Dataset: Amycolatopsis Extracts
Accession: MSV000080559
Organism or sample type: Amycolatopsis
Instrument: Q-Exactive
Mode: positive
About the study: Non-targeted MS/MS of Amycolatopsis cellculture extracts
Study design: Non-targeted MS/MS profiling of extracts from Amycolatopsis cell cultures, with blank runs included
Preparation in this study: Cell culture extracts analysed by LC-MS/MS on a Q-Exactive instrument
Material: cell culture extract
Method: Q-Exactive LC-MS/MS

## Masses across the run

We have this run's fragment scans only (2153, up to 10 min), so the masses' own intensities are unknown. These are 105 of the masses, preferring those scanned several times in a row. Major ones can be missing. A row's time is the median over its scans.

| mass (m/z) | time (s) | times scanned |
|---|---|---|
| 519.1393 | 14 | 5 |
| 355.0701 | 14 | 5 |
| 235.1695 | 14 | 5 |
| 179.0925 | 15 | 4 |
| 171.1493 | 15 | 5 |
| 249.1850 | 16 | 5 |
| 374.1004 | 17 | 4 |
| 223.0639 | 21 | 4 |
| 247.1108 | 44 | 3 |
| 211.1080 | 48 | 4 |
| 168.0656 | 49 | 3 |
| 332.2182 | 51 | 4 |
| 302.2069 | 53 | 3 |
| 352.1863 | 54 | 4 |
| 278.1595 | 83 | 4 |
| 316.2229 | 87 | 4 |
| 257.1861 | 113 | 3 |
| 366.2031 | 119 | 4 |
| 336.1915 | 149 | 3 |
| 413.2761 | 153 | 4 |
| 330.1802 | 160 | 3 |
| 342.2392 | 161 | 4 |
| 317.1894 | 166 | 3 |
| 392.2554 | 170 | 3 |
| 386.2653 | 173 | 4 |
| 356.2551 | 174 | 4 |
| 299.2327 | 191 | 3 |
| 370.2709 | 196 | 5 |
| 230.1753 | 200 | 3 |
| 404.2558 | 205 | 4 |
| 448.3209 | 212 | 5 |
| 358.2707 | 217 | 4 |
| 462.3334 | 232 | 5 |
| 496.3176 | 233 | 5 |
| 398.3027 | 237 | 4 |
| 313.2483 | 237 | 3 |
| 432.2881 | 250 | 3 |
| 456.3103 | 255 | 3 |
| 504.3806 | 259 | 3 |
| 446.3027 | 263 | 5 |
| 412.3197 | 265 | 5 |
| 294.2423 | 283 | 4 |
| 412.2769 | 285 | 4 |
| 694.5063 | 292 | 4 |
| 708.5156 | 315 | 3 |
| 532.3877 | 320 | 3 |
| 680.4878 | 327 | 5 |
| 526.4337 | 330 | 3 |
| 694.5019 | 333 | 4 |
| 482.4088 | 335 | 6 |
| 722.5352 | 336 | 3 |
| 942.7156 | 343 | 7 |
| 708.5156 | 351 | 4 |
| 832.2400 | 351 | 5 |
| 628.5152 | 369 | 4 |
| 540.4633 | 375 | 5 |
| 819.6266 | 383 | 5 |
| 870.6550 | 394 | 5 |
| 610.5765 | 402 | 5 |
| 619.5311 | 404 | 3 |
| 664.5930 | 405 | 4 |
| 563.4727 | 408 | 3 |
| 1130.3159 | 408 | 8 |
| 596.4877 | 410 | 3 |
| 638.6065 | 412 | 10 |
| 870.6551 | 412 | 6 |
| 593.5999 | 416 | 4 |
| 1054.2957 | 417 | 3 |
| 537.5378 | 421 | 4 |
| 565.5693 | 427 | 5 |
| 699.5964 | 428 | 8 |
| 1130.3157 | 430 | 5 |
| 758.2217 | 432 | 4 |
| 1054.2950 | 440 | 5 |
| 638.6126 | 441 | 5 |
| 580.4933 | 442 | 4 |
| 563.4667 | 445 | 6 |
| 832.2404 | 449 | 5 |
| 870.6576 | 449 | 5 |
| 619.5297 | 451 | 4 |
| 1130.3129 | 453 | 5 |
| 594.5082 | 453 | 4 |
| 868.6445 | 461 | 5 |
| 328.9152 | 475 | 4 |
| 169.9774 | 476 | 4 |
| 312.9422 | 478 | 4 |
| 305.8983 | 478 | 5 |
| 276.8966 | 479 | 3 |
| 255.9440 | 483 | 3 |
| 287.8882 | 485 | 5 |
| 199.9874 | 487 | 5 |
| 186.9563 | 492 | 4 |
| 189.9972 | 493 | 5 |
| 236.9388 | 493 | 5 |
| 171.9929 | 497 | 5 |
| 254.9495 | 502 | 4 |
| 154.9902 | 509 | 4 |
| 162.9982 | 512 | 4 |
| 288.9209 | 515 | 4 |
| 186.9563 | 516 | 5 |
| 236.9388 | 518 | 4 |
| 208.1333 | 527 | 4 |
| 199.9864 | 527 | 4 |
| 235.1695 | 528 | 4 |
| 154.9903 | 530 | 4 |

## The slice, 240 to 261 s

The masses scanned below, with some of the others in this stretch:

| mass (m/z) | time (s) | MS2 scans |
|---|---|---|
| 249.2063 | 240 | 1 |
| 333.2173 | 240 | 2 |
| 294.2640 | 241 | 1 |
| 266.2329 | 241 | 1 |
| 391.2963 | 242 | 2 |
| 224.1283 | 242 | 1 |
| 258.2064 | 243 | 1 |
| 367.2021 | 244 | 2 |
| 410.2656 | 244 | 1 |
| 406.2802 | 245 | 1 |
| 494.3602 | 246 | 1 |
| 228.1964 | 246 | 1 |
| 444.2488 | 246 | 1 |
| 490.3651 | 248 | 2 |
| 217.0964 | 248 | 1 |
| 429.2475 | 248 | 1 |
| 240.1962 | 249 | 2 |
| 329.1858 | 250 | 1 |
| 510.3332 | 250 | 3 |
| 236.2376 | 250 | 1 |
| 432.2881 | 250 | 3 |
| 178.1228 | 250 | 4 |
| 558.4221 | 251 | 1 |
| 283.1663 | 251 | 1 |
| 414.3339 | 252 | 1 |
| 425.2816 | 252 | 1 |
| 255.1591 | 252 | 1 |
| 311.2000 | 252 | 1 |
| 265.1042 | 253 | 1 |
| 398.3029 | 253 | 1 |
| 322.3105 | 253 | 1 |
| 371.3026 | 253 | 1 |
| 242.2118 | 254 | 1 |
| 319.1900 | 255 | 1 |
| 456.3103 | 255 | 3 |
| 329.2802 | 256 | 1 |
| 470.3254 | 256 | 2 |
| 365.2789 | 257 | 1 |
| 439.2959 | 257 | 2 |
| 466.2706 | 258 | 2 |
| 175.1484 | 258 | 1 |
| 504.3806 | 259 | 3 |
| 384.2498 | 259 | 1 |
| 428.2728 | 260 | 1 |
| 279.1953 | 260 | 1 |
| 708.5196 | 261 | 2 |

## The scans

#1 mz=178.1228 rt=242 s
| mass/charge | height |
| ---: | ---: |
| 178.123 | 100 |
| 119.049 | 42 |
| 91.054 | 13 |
Composition C11H16NO+; not identified further.
Peak formulas, by exact mass:
m/z 91.054 C7H7+
m/z 119.049 C8H7O+
m/z 178.123 C11H16NO+ (precursor)
Structure candidates for C11H16NO [M]+, most likely first:
trimethyl(phenacyl)azanium, C[N+](C)(C)CC(=O)c1ccccc1 0.28
(2-formylphenyl)methyl-trimethylazanium, C[N+](C)(C)Cc1ccccc1C=O 0.18
[(E)-2-(4-hydroxyphenyl)ethenyl]-trimethylazanium, C[N+](C)(C)C=Cc1ccc(O)cc1 0.13
trimethyl-(4-methylbenzoyl)azanium, Cc1ccc(C(=O)[N+](C)(C)C)cc1 0.05
other 0.36

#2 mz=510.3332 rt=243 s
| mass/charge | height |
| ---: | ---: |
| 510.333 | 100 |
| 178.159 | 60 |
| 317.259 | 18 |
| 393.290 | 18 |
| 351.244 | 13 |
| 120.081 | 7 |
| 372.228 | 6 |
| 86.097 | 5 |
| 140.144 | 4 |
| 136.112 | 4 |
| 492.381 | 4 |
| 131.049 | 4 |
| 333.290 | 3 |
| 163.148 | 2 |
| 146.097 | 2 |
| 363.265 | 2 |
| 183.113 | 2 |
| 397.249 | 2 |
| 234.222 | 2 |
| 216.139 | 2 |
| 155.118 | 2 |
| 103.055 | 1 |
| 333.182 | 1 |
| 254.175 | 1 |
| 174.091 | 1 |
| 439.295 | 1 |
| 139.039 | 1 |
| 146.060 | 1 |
By mass alone: 140.144 C9H18N+, 136.112 C9H14N+, 120.081 C8H10N+, 86.097 C5H12N+. Ranked ion formulas (unconfirmed): C30H44N3O4+, score 0.15. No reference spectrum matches.

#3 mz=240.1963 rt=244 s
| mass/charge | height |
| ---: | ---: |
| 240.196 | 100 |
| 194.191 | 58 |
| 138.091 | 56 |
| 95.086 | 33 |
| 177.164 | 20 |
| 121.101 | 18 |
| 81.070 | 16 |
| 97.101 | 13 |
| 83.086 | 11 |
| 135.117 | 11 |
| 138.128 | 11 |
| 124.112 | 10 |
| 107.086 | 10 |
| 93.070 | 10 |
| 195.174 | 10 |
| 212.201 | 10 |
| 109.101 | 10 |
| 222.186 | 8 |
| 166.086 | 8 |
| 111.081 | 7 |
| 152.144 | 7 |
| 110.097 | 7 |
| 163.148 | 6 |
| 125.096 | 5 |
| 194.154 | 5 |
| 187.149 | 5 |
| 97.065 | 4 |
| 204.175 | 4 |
Composition C14H26NO2+; not identified further.
Peak formulas, by exact mass:
m/z 81.070 C6H9+
m/z 83.086 C6H11+
m/z 93.070 C7H9+
m/z 95.086 C7H11+
m/z 97.065 C6H9O+
m/z 97.101 C7H13+
m/z 107.086 C8H11+
m/z 109.101 C8H13+
m/z 110.097 C7H12N+
m/z 111.081 C7H11O+
m/z 121.101 C9H13+
m/z 124.112 C8H14N+
m/z 125.096 C8H13O+
m/z 135.117 C10H15+
m/z 138.091 C8H12NO+
m/z 138.128 C9H16N+
m/z 152.144 C10H18N+
m/z 163.148 C12H19+
m/z 177.164 C13H21+
m/z 187.149 C14H19+
m/z 194.154 C12H20NO+
m/z 194.191 C13H24N+
m/z 195.174 C13H23O+
m/z 204.175 C14H22N+
m/z 212.201 C13H26NO+
m/z 222.186 C14H24NO+
m/z 240.196 C14H26NO2+ (precursor)

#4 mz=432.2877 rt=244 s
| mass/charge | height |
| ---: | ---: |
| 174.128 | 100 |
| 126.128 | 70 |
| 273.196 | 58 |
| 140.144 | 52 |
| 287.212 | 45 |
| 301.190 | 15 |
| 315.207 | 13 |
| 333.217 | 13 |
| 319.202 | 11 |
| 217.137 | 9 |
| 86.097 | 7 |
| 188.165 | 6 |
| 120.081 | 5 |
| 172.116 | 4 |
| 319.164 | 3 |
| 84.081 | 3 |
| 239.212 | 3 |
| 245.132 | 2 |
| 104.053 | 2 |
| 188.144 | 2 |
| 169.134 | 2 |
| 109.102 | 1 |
Ion formula probably C24H38N3O4+.
Peak formulas, by exact mass:
m/z 86.097 C5H12N+
m/z 120.081 C8H10N+
m/z 126.128 C8H16N+
m/z 140.144 C9H18N+
m/z 174.128 C12H16N+
m/z 188.165 C10H22NO2+
m/z 273.196 C17H25N2O+
m/z 287.212 C18H27N2O+
m/z 301.190 C18H25N2O2+
m/z 315.207 C19H27N2O2+
m/z 319.202 C18H27N2O3+
m/z 333.217 C19H29N2O3+

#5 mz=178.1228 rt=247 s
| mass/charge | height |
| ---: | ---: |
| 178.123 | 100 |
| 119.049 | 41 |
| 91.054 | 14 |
Composition C11H16NO+; not identified further.
Peak formulas, by exact mass:
m/z 91.054 C7H7+
m/z 119.049 C8H7O+
m/z 178.123 C11H16NO+ (precursor)
Structure candidates for C11H16NO [M]+, most likely first:
trimethyl(phenacyl)azanium, C[N+](C)(C)CC(=O)c1ccccc1 0.28
(2-formylphenyl)methyl-trimethylazanium, C[N+](C)(C)Cc1ccccc1C=O 0.18
[(E)-2-(4-hydroxyphenyl)ethenyl]-trimethylazanium, C[N+](C)(C)C=Cc1ccc(O)cc1 0.13
trimethyl-(4-methylbenzoyl)azanium, Cc1ccc(C(=O)[N+](C)(C)C)cc1 0.05
other 0.36

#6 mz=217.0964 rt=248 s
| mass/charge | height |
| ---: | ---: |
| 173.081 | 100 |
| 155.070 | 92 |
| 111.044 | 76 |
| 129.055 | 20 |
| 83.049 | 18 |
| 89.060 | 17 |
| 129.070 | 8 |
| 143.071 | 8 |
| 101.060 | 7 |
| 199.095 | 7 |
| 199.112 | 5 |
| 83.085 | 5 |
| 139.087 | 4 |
By mass alone: 155.070 C8H11O3+, 143.071 C7H11O3+, 129.070 C10H9+, 111.044 C6H7O2+, 101.060 C5H9O2+, 89.060 C4H9O2+, 83.049 C5H7O+. Possible markers: 89.060 (polyethylene glycol unit). No confident formula. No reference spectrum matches.

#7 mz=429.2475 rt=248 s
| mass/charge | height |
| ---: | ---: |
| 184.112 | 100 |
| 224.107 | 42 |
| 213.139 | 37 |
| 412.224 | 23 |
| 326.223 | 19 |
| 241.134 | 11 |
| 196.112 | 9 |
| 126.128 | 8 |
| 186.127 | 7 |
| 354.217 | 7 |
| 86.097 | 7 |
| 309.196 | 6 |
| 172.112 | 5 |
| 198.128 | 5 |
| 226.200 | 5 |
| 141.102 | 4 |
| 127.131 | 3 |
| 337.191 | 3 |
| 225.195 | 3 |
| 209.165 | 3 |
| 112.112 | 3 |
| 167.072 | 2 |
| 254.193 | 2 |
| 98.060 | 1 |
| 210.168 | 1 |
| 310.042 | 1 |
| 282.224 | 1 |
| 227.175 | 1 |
By mass alone: 172.112 C12H14N+, 126.128 C8H16N+, 86.097 C5H12N+. Ranked ion formulas (unconfirmed): C23H33N4O4+, score 0.22; C21H34N4NaO4+, score 0.21. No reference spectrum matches.

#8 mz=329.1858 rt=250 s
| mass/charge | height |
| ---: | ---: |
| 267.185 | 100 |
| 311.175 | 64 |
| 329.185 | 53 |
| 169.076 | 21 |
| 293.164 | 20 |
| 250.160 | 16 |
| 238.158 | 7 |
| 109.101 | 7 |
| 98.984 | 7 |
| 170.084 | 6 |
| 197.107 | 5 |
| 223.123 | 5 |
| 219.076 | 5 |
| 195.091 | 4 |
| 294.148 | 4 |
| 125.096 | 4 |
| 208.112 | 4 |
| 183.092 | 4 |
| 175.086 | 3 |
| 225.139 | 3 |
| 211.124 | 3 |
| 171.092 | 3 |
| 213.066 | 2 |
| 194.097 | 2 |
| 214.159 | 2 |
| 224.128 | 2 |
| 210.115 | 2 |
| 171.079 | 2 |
Likely formula C19H24N2O3 ([M+H]+, ion C19H25N2O3+).
Peak formulas, by exact mass:
m/z 109.101 C8H13+
m/z 169.076 C11H9N2+
m/z 197.107 C13H13N2+
m/z 219.076 C11H11N2O3+
m/z 223.123 C15H15N2+
m/z 238.158 C17H20N+
m/z 250.160 C18H20N+
m/z 267.185 C18H23N2+
m/z 293.164 C19H21N2O+
m/z 294.148 C19H20NO2+
m/z 311.175 C19H23N2O2+
m/z 329.185 C19H25N2O3+ (precursor)

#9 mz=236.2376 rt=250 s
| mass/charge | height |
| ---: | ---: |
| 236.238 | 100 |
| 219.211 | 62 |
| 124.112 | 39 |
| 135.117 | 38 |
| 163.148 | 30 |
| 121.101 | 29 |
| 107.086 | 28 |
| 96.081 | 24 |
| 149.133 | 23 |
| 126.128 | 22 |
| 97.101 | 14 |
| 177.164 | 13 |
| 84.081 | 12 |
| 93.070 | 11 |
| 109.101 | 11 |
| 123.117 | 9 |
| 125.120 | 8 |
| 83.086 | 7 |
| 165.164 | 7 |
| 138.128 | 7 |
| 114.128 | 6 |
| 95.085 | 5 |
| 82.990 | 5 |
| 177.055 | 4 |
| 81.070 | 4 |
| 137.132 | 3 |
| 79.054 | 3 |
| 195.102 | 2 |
Composition C16H30N+; not identified further.
Peak formulas, by exact mass:
m/z 79.054 C6H7+
m/z 81.070 C6H9+
m/z 83.086 C6H11+
m/z 84.081 C5H10N+
m/z 93.070 C7H9+
m/z 95.085 C7H11+
m/z 96.081 C6H10N+
m/z 97.101 C7H13+
m/z 107.086 C8H11+
m/z 109.101 C8H13+
m/z 114.128 C7H16N+
m/z 121.101 C9H13+
m/z 123.117 C9H15+
m/z 124.112 C8H14N+
m/z 126.128 C8H16N+
m/z 135.117 C10H15+
m/z 137.132 C10H17+
m/z 138.128 C9H16N+
m/z 149.133 C11H17+
m/z 163.148 C12H19+
m/z 165.164 C12H21+
m/z 177.164 C13H21+
m/z 219.211 C16H27+
m/z 236.238 C16H30N+ (precursor)

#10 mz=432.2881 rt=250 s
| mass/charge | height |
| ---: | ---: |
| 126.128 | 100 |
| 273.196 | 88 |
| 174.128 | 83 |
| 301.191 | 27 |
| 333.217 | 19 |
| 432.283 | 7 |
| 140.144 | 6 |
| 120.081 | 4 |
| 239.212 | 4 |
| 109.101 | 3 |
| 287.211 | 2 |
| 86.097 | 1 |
Ion formula probably C24H38N3O4+.
Peak formulas, by exact mass:
m/z 126.128 C8H16N+
m/z 140.144 C9H18N+
m/z 174.128 C12H16N+
m/z 273.196 C17H25N2O+
m/z 301.191 C18H25N2O2+
m/z 333.217 C19H29N2O3+
m/z 432.283 C24H38N3O4+ (precursor)

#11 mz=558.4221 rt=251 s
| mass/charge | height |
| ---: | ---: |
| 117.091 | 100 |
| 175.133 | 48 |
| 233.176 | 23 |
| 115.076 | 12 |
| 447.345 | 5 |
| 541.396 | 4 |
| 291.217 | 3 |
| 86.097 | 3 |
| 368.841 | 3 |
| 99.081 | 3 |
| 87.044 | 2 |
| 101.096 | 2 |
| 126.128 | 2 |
Tentatively PPG (9), CC(O)COC(C)COC(C)COC(C)COC(C)COC(C)COC(C)COC(C)COC(C)CO (C27H56O10, [M+NH4]+). Likely class: Organooxygen compounds.
Peak formulas, by exact mass:
m/z 115.076 C6H11O2+
m/z 117.091 C6H13O2+
m/z 175.133 C9H19O3+
m/z 233.176 C12H25O4+
Structure candidates for C27H56O10 [M+NH4]+, most likely first:
PPG (9), CC(O)COC(C)COC(C)COC(C)COC(C)COC(C)COC(C)COC(C)COC(C)CO 0.67
other 0.33

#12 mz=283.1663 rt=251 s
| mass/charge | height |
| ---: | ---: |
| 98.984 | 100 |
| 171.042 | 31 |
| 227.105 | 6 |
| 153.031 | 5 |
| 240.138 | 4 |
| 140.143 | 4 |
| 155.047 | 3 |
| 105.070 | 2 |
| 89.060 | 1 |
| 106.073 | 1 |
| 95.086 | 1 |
Ion formula probably C12H28O5P+. This scan alone may not settle the call.
Peak formulas, by exact mass:
m/z 98.984 H4O4P+
m/z 153.031 C4H10O4P+
m/z 171.042 C4H12O5P+
m/z 227.105 C8H20O5P+

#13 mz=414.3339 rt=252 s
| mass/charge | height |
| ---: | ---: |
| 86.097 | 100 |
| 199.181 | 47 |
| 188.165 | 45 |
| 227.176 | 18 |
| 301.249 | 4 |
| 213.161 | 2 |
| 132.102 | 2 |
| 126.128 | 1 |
Likely formula C22H43N3O4 ([M+H]+, ion C22H44N3O4+). Likely class: Polypeptides.
Peak formulas, by exact mass:
m/z 86.097 C5H12N+
m/z 188.165 C10H22NO2+
m/z 199.181 C11H23N2O+
m/z 227.176 C12H23N2O2+
m/z 301.249 C16H33N2O3+

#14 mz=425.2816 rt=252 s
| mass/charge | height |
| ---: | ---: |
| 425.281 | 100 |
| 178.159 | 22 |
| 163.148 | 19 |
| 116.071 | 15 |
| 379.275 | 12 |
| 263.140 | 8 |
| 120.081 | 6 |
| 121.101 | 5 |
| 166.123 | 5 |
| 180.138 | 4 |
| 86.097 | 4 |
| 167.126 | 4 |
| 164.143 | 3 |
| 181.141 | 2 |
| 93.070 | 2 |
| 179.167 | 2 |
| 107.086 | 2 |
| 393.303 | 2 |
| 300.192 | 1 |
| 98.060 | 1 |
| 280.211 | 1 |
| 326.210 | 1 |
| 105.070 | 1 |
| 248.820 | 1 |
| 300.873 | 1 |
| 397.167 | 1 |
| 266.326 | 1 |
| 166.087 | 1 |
Ion formula probably C26H37N2O3+. This scan alone may not settle the call.
Peak formulas, by exact mass:
m/z 86.097 C5H12N+
m/z 93.070 C7H9+
m/z 98.060 C5H8NO+
m/z 105.070 C8H9+
m/z 107.086 C8H11+
m/z 116.071 C5H10NO2+
m/z 120.081 C8H10N+
m/z 121.101 C9H13+
m/z 163.148 C12H19+
m/z 164.143 C11H18N+
m/z 166.123 C10H16NO+
m/z 178.159 C12H20N+
m/z 180.138 C11H18NO+
m/z 263.140 C14H19N2O3+
m/z 379.275 C25H35N2O+
m/z 425.281 C26H37N2O3+ (precursor)

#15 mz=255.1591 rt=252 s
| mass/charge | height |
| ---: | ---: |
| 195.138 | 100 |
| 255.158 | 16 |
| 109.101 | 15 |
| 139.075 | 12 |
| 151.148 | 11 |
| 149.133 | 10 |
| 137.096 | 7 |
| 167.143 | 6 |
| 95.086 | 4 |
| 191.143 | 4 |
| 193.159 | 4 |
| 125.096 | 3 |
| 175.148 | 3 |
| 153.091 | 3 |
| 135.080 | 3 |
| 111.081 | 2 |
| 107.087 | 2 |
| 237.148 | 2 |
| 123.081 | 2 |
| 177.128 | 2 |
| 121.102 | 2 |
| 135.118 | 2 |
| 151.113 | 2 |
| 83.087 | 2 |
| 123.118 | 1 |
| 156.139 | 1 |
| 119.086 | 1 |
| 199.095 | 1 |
Composition C14H23O4+; not identified further.
Peak formulas, by exact mass:
m/z 95.086 C7H11+
m/z 109.101 C8H13+
m/z 137.096 C9H13O+
m/z 139.075 C8H11O2+
m/z 149.133 C11H17+
m/z 151.148 C11H19+
m/z 167.143 C11H19O+
m/z 191.143 C13H19O+
m/z 195.138 C12H19O2+
m/z 255.158 C14H23O4+ (precursor)

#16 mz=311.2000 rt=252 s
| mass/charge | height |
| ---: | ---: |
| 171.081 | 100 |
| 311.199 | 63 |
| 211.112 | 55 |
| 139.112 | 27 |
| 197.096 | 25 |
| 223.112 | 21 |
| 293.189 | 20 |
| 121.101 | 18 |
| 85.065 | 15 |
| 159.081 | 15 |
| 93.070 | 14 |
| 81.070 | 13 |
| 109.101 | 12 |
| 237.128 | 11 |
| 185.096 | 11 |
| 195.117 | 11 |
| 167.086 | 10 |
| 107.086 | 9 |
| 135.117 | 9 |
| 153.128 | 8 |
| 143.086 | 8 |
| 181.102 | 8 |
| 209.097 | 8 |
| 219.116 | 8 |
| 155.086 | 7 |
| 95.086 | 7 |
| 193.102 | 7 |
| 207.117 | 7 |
Composition C21H27O2+; not identified further.
Peak formulas, by exact mass:
m/z 81.070 C6H9+
m/z 85.065 C5H9O+
m/z 93.070 C7H9+
m/z 95.086 C7H11+
m/z 107.086 C8H11+
m/z 109.101 C8H13+
m/z 121.101 C9H13+
m/z 135.117 C10H15+
m/z 139.112 C9H15O+
m/z 143.086 C11H11+
m/z 153.128 C10H17O+
m/z 155.086 C12H11+
m/z 159.081 C11H11O+
m/z 167.086 C13H11+
m/z 171.081 C12H11O+
m/z 181.102 C14H13+
m/z 185.096 C13H13O+
m/z 193.102 C15H13+
m/z 195.117 C15H15+
m/z 197.096 C14H13O+
m/z 207.117 C16H15+
m/z 209.097 C15H13O+
m/z 211.112 C15H15O+
m/z 223.112 C16H15O+
m/z 237.128 C17H17O+
m/z 293.189 C21H25O+
m/z 311.199 C21H27O2+ (precursor)

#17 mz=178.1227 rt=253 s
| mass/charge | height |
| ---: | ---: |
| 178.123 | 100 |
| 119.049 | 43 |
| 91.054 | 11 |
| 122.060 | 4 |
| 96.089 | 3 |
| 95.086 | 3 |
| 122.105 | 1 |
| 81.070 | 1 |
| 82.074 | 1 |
Composition C11H16NO+; not identified further.
Peak formulas, by exact mass:
m/z 91.054 C7H7+
m/z 95.086 C7H11+
m/z 119.049 C8H7O+
m/z 122.060 C7H8NO+
m/z 178.123 C11H16NO+ (precursor)
Structure candidates for C11H16NO [M]+, most likely first:
[(E)-2-(4-hydroxyphenyl)ethenyl]-trimethylazanium, C[N+](C)(C)C=Cc1ccc(O)cc1 0.12
trimethyl(phenacyl)azanium, C[N+](C)(C)CC(=O)c1ccccc1 0.10
trimethyl-(4-methylbenzoyl)azanium, Cc1ccc(C(=O)[N+](C)(C)C)cc1 0.06
(2-formylphenyl)methyl-trimethylazanium, C[N+](C)(C)Cc1ccccc1C=O 0.05
other 0.67

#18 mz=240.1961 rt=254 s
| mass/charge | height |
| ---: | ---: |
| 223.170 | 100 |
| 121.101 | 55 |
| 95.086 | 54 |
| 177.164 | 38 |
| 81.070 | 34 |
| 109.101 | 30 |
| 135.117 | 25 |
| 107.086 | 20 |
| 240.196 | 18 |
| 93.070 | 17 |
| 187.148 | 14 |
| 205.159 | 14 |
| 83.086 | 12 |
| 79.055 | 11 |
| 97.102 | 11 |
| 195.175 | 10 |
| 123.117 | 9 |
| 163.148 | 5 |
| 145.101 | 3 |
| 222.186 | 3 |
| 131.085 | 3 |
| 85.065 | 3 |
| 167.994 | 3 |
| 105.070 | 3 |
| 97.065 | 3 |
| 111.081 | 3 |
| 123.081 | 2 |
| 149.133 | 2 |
Composition C14H26NO2+; not identified further.
Peak formulas, by exact mass:
m/z 79.055 C6H7+
m/z 81.070 C6H9+
m/z 83.086 C6H11+
m/z 93.070 C7H9+
m/z 95.086 C7H11+
m/z 97.102 C7H13+
m/z 107.086 C8H11+
m/z 109.101 C8H13+
m/z 121.101 C9H13+
m/z 123.117 C9H15+
m/z 135.117 C10H15+
m/z 163.148 C12H19+
m/z 177.164 C13H21+
m/z 187.148 C14H19+
m/z 195.175 C13H23O+
m/z 205.159 C14H21O+
m/z 223.170 C14H23O2+
m/z 240.196 C14H26NO2+ (precursor)

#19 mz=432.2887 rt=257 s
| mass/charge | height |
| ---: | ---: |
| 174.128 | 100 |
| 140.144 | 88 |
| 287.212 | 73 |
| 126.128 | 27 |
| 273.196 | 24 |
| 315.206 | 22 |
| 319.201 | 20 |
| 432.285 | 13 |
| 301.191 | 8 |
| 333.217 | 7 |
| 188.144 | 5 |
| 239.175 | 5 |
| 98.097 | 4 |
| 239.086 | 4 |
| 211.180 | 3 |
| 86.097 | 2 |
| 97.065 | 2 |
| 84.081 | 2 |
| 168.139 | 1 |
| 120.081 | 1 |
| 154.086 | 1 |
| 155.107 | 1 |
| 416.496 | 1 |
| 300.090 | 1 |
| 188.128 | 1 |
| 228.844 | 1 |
Ion formula probably C24H38N3O4+.
Peak formulas, by exact mass:
m/z 98.097 C6H12N+
m/z 126.128 C8H16N+
m/z 140.144 C9H18N+
m/z 174.128 C12H16N+
m/z 188.144 C13H18N+
m/z 239.175 C13H23N2O2+
m/z 273.196 C17H25N2O+
m/z 287.212 C18H27N2O+
m/z 301.191 C18H25N2O2+
m/z 315.206 C19H27N2O2+
m/z 319.201 C18H27N2O3+
m/z 333.217 C19H29N2O3+
m/z 432.285 C24H38N3O4+ (precursor)

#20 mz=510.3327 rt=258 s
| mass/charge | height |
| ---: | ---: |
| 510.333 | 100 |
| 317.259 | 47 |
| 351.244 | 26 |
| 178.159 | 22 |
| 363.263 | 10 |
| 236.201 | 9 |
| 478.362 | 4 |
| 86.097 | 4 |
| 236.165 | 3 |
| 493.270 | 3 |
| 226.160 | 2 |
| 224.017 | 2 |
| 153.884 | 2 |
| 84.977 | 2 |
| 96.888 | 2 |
By mass alone: 86.097 C5H12N+. Ranked ion formulas (unconfirmed): C30H44N3O4+, score 0.29. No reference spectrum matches.

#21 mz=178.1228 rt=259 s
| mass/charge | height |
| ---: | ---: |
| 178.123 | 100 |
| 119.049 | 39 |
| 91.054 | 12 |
Composition C11H16NO+; not identified further.
Peak formulas, by exact mass:
m/z 91.054 C7H7+
m/z 119.049 C8H7O+
m/z 178.123 C11H16NO+ (precursor)
Structure candidates for C11H16NO [M]+, most likely first:
trimethyl(phenacyl)azanium, C[N+](C)(C)CC(=O)c1ccccc1 0.28
(2-formylphenyl)methyl-trimethylazanium, C[N+](C)(C)Cc1ccccc1C=O 0.18
[(E)-2-(4-hydroxyphenyl)ethenyl]-trimethylazanium, C[N+](C)(C)C=Cc1ccc(O)cc1 0.13
trimethyl-(4-methylbenzoyl)azanium, Cc1ccc(C(=O)[N+](C)(C)C)cc1 0.05
other 0.36

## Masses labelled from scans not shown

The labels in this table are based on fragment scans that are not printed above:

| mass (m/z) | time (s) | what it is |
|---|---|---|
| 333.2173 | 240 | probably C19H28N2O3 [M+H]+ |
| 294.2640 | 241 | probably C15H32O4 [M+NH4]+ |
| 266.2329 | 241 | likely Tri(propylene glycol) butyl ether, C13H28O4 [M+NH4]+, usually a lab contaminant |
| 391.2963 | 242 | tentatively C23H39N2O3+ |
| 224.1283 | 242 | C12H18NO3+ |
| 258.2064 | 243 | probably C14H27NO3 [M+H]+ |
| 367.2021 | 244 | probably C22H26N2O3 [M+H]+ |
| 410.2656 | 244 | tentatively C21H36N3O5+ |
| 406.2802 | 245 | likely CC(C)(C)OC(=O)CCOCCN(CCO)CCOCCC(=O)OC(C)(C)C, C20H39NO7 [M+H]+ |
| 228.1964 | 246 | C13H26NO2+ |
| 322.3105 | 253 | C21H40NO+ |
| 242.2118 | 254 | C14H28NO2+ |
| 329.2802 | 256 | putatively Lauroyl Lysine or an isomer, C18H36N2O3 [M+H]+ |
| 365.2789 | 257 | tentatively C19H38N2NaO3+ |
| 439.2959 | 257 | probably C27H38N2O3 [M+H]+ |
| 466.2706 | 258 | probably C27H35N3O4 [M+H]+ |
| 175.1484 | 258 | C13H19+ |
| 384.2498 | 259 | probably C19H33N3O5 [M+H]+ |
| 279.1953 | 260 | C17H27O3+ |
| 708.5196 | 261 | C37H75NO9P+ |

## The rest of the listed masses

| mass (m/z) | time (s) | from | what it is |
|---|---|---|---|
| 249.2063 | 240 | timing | probably [M+H]+ of the molecule that gives 266.2329 (likely Tri(propylene glycol) butyl ether), usually a lab contaminant |
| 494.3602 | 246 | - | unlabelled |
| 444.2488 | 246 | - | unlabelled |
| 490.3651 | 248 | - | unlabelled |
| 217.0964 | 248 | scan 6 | unlabelled |
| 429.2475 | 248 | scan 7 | unlabelled |
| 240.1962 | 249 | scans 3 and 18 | C14H26NO2+ |
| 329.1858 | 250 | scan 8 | probably C19H24N2O3 [M+H]+ |
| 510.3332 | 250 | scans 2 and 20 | unlabelled |
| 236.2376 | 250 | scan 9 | C16H30N+ |
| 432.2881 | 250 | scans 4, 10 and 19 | tentatively C24H38N3O4+ |
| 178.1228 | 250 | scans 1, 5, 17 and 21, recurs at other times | C11H16NO+ (perhaps background, or a peak's tail) |
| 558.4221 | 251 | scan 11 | tentatively PPG (9), C27H56O10 [M+NH4]+, usually a lab contaminant |
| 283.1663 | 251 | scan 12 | tentatively C12H28O5P+ |
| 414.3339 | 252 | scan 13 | probably C22H43N3O4 [M+H]+ |
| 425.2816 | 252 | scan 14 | tentatively C26H37N2O3+ |
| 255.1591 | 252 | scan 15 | C14H23O4+ |
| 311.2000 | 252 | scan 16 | C21H27O2+ |
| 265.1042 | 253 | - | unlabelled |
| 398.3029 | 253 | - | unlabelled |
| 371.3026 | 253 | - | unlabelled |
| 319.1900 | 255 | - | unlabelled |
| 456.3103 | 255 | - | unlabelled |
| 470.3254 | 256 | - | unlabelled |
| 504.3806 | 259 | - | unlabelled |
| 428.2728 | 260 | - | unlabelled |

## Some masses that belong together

- At 241 s, 2 masses probably come from one molecule, likely Tri(propylene glycol) butyl ether (C13H28O4), usually a lab contaminant: 266.2329 [M+NH4]+ and 249.2063 [M+H]+.